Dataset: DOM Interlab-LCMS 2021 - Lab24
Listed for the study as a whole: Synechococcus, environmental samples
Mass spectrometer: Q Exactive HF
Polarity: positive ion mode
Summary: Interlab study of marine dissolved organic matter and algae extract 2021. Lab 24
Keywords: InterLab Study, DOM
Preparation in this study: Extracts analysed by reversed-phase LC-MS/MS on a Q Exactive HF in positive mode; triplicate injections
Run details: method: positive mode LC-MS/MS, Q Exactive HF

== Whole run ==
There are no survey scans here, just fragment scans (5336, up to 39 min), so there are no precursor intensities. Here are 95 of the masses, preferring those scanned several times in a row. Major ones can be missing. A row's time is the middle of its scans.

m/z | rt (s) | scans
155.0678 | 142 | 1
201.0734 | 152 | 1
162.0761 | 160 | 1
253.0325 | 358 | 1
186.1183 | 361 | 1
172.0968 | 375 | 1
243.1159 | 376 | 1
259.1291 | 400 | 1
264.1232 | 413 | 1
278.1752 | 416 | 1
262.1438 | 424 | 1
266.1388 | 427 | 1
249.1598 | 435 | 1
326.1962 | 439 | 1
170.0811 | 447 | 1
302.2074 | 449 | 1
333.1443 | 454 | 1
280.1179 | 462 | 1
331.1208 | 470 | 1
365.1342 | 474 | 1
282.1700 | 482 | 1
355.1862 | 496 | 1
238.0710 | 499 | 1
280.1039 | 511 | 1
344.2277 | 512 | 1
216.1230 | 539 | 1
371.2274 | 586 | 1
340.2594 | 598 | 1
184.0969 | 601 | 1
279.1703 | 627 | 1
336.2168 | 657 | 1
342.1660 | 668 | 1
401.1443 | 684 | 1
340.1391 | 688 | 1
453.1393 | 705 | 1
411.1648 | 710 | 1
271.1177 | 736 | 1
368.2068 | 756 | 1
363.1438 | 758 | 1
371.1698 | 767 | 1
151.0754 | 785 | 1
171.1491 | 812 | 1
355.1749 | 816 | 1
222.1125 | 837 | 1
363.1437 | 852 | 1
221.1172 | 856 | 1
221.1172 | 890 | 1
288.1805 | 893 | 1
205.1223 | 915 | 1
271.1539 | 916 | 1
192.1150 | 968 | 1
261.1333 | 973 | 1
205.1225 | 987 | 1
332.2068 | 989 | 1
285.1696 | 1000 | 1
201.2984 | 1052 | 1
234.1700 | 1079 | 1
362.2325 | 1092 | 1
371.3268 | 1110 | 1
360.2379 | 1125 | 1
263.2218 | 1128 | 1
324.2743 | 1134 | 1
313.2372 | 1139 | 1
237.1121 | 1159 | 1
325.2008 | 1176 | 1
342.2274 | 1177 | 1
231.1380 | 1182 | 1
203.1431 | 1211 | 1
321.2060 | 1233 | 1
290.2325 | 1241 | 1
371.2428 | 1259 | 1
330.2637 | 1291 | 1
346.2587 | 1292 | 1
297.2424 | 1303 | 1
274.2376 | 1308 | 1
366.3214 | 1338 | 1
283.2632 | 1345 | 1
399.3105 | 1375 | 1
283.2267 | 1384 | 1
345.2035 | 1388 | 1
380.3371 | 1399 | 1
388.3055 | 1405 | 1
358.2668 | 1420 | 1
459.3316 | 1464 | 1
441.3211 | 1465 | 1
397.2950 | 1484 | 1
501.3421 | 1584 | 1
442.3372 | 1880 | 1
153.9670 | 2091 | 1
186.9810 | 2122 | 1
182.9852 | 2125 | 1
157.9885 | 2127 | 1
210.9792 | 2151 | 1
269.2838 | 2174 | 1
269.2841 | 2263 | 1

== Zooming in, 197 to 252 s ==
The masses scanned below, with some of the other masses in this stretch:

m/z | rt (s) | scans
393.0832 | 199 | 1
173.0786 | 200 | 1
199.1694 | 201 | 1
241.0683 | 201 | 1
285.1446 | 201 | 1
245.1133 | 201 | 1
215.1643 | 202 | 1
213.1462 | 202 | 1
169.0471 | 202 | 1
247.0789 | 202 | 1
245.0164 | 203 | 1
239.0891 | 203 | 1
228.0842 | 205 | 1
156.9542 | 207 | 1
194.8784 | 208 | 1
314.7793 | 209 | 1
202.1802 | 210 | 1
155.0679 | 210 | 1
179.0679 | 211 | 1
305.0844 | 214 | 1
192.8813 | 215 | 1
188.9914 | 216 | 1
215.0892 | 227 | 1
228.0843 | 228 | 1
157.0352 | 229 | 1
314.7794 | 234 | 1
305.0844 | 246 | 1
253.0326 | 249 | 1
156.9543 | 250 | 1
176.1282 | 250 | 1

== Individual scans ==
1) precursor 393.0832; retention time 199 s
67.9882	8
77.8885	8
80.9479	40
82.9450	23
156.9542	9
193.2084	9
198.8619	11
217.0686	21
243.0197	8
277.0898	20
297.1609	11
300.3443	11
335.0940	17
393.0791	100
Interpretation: Reads as metal adduct ion. (p = 0.55)

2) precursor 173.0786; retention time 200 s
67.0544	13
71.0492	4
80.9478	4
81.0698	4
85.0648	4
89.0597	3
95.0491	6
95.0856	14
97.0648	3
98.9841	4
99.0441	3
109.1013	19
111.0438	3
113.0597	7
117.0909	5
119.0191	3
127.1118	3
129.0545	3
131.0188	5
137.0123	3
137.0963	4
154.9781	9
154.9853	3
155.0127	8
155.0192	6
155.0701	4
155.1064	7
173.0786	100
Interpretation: Ion C6H14NaO4+, likely [M+Na]+ of C6H14O4; structure open.

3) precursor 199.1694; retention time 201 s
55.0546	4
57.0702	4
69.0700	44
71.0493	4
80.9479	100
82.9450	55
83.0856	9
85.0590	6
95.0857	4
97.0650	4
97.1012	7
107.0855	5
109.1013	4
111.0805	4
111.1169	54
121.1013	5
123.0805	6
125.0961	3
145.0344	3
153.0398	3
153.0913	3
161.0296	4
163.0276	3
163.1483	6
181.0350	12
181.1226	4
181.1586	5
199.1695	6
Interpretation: Composition C12H23O2+; not identified further.

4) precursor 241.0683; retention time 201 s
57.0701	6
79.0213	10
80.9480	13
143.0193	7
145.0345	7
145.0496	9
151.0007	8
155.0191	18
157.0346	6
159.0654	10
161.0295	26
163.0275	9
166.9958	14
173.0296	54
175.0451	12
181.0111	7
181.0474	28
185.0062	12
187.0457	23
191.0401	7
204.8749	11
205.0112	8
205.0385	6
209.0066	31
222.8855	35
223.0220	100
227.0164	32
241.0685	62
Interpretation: Composition C9H14NaO6+; not identified further.

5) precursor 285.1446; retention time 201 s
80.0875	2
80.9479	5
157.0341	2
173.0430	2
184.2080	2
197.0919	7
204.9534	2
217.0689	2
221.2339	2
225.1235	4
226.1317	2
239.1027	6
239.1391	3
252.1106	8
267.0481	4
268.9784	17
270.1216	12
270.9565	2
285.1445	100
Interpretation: Ion formula probably C13H21N2O5+. (p = 0.67).
Peak formulas, by exact mass:
  197.0919 C9H13N2O3+
  225.1235 C11H17N2O3+
  226.1317 C11H18N2O3+•
  239.1027 C11H15N2O4+
  239.1391 C12H19N2O3+
  252.1106 C12H16N2O4+•
  270.1216 C12H18N2O5+•
  285.1445 precursor

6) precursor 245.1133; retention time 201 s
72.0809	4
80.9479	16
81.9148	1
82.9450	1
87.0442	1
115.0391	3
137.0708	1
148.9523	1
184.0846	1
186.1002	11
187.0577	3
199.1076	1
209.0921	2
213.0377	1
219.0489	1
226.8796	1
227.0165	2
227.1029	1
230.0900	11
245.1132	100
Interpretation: Composition C10H17N2O5+; not identified further. (p = 0.99).
Peak formulas, by exact mass:
  72.0809 C4H10N+
  115.0391 C5H7O3+
  199.1076 C9H15N2O3+
  209.0921 C10H13N2O3+
  227.1029 C10H15N2O4+
  230.0900 C9H14N2O5+•
  245.1132 precursor

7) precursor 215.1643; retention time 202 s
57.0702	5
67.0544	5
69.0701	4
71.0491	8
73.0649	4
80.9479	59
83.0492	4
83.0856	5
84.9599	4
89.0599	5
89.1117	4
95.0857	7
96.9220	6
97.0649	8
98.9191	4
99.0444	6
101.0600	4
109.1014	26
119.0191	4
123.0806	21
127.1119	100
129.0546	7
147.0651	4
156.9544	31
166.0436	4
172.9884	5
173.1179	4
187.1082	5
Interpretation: Ion formula probably C12H23O3+. (p = 0.59).
Peak formulas, by exact mass:
  57.0702 C4H9+
  67.0544 C5H7+
  69.0701 C5H9+
  71.0491 C4H7O+
  83.0856 C6H11+
  95.0857 C7H11+
  97.0649 C6H9O+
  99.0444 C5H7O2+
  101.0600 C5H9O2+
  109.1014 C8H13+
  127.1119 C8H15O+
  129.0546 C6H9O3+
  173.1179 C9H17O3+

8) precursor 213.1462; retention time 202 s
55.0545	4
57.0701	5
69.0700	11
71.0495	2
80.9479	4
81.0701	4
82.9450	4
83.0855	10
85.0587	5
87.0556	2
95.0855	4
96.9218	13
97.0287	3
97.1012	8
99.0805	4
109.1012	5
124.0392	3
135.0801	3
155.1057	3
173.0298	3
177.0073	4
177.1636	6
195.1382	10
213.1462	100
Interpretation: Composition C10H22NaO3+; not identified further. Another ion of the same compound would help confirm this.

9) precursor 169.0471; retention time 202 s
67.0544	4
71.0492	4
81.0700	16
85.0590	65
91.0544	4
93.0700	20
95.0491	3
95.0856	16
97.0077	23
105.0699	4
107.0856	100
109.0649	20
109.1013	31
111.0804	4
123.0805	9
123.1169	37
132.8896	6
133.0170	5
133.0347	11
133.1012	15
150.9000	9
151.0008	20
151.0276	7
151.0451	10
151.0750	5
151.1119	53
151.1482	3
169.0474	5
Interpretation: Ion formula probably C6H10NaO4+. Much of the strong signal is not assigned to this ion.

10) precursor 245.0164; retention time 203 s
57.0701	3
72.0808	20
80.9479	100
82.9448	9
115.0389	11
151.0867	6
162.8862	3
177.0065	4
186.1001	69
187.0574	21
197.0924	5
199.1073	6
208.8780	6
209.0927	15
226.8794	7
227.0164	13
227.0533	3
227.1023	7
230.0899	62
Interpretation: Formula: undetermined. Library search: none.

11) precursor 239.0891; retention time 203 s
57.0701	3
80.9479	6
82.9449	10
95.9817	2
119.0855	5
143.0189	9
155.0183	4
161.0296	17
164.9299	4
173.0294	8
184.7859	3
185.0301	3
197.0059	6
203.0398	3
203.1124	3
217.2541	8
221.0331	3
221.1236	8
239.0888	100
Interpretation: Ion formula probably C10H16NaO5+. Another ion of the same compound would help confirm this.

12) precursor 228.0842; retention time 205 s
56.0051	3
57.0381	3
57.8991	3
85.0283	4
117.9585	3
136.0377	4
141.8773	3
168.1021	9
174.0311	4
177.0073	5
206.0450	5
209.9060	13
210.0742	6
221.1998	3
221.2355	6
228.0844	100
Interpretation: Precursor loses H2O to 210.0742. Fragments with one fitting formula: 85.0283 C4H5O2+. Formula: undetermined. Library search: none.

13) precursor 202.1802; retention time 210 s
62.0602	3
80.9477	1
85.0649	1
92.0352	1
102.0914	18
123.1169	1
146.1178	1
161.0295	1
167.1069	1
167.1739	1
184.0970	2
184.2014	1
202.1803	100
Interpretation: [M+H]+ of C11H23NO2, probably 4-Hydroxy-1-(2-hydroxyethyl)-2,2,6,6-tetramethylpiperidine, CC1(C)CC(O)CC(C)(C)N1CCO. (p = 0.77). Likely class: Piperidines.
Structure candidates for C11H23NO2 [M+H]+, most likely first:
  4-Hydroxy-1-(2-hydroxyethyl)-2,2,6,6-tetramethylpiperidine, CC1(C)CC(O)CC(C)(C)N1CCO (77%)
  1-(2-hydroxyethyl)-2,2,5,6-tetramethylpiperidin-4-ol, CC1C(O)CC(C)(C)N(CCO)C1C (4%)
  1-(2-hydroxyethyl)-2,2,5,5-tetramethylpiperidin-4-ol, CC1(C)CN(CCO)C(C)(C)CC1O (4%)
  other (15%)
Peak formulas, by exact mass:
  62.0602 C2H8NO+
  85.0649 C5H9O+
  102.0914 C5H12NO+
  123.1169 C9H15+
  146.1178 C7H16NO2+
  202.1803 precursor

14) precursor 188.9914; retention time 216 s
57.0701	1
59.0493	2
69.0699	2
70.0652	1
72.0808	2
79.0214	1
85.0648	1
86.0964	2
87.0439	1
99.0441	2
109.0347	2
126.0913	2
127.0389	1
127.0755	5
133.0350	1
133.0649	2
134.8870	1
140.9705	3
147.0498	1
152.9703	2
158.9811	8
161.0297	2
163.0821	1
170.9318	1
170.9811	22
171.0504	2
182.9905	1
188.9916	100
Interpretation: Precursor loses H2O to 170.9811, CH2O to 158.9811, 2 H2O to 152.9703. Formula: undetermined. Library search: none.

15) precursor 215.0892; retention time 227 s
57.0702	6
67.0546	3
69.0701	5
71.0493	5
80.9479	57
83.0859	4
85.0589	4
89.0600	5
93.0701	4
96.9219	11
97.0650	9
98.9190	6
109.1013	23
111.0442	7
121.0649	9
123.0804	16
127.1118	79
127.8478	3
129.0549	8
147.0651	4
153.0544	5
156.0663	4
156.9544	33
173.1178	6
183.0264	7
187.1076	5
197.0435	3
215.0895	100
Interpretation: Ion formula probably C8H16NaO5+. This spectrum alone may not be enough to confirm it. (p = 0.74).
Peak formulas, by exact mass:
  57.0702 C4H9+
  67.0546 C5H7+
  69.0701 C5H9+
  71.0493 C4H7O+
  83.0859 C6H11+
  89.0600 C4H9O2+
  93.0701 C7H9+
  97.0650 C6H9O+
  111.0442 C6H7O2+
  121.0649 C8H9O+
  123.0804 C8H11O+
  129.0549 C6H9O3+
  147.0651 C6H11O4+
  215.0895 precursor

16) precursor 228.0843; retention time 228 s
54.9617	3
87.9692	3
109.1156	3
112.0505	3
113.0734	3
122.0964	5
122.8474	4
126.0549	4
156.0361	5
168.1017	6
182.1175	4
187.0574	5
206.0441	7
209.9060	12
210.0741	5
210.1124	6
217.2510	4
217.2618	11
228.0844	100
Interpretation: Ion formula probably C8H15NNaO5+. This spectrum alone may not be enough to confirm it.

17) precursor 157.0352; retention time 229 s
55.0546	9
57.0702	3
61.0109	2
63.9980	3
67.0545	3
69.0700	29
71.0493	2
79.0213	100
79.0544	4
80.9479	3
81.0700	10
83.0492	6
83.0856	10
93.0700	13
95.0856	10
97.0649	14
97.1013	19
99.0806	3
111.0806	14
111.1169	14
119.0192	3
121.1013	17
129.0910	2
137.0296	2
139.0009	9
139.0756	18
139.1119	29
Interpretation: Ion formula probably C4H13O2S2+. Much of the strong signal is not assigned to this ion.

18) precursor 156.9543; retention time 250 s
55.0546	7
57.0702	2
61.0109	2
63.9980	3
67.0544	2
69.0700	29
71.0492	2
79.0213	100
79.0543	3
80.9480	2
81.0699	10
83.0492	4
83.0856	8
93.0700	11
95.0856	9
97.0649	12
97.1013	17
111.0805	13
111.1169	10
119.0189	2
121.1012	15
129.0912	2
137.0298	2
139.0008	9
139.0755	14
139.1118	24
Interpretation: Formula: undetermined. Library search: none.

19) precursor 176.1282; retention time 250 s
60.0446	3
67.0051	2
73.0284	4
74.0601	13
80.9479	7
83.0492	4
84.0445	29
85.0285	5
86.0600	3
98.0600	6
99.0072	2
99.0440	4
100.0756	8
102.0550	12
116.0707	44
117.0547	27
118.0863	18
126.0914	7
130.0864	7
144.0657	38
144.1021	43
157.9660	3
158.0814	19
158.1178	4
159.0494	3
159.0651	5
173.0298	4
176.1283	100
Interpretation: Ion C8H18NO3+, likely [M+H]+ of C8H17NO3; structure open. (p = 0.87).
Peak formulas, by exact mass:
  60.0446 C2H6NO+
  73.0284 C3H5O2+
  74.0601 C3H8NO+
  83.0492 C5H7O+
  84.0445 C4H6NO+
  85.0285 C4H5O2+
  86.0600 C4H8NO+
  98.0600 C5H8NO+
  99.0440 C5H7O2+
  100.0756 C5H10NO+
  102.0550 C4H8NO2+
  116.0707 C5H10NO2+
  117.0547 C5H9O3+
  118.0863 C5H12NO2+
  126.0914 C7H12NO+
  130.0864 C6H12NO2+
  144.1021 C7H14NO2+
  158.1178 C8H16NO2+
  176.1283 precursor

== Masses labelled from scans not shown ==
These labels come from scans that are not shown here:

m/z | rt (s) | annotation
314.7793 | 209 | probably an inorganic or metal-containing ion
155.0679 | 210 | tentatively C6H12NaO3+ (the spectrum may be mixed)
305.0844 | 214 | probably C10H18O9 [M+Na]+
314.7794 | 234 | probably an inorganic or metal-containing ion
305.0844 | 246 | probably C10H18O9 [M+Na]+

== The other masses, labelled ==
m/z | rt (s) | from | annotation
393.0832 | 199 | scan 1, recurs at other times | probably a metal adduct ion (perhaps background, or a peak's tail)
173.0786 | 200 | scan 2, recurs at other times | probably C6H14O4 [M+Na]+ (perhaps background, or a peak's tail)
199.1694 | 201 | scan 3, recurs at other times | probably C12H23O2+ (perhaps background, or a peak's tail)
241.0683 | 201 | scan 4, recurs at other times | probably C9H14NaO6+ (perhaps background, or a peak's tail)
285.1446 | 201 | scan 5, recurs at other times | tentatively C13H21N2O5+ (perhaps background, or a peak's tail)
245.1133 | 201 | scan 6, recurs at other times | C10H17N2O5+ (perhaps background, or a peak's tail)
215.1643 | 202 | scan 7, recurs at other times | tentatively C12H23O3+ (perhaps background, or a peak's tail)
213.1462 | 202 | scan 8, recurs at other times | probably C10H22NaO3+ (perhaps background, or a peak's tail)
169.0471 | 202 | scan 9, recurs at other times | tentatively C6H10NaO4+ (the spectrum may be mixed) (perhaps background, or a peak's tail)
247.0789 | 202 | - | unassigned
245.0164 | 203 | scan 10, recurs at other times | unassigned (perhaps background, or a peak's tail)
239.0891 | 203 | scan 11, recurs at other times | tentatively C10H16NaO5+ (perhaps background, or a peak's tail)
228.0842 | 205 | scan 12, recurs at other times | unassigned (perhaps background, or a peak's tail)
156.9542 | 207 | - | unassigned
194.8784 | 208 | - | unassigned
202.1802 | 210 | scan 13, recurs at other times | likely 4-Hydroxy-1-(2-hydroxyethyl)-2,2,6,6-tetramethylpiperidine, C11H23NO2 [M+H]+, usually a lab contaminant (perhaps background, or a peak's tail)
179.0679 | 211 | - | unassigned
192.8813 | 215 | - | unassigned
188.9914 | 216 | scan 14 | unassigned
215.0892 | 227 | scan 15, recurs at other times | tentatively C8H16NaO5+ (perhaps background, or a peak's tail)
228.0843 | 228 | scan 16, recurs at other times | tentatively C8H15NNaO5+ (perhaps background, or a peak's tail)
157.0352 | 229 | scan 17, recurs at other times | tentatively C4H13O2S2+ (the spectrum may be mixed) (perhaps background, or a peak's tail)
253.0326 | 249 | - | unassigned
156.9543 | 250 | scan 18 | unassigned
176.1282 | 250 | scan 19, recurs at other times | probably C8H17NO3 [M+H]+ (perhaps background, or a peak's tail)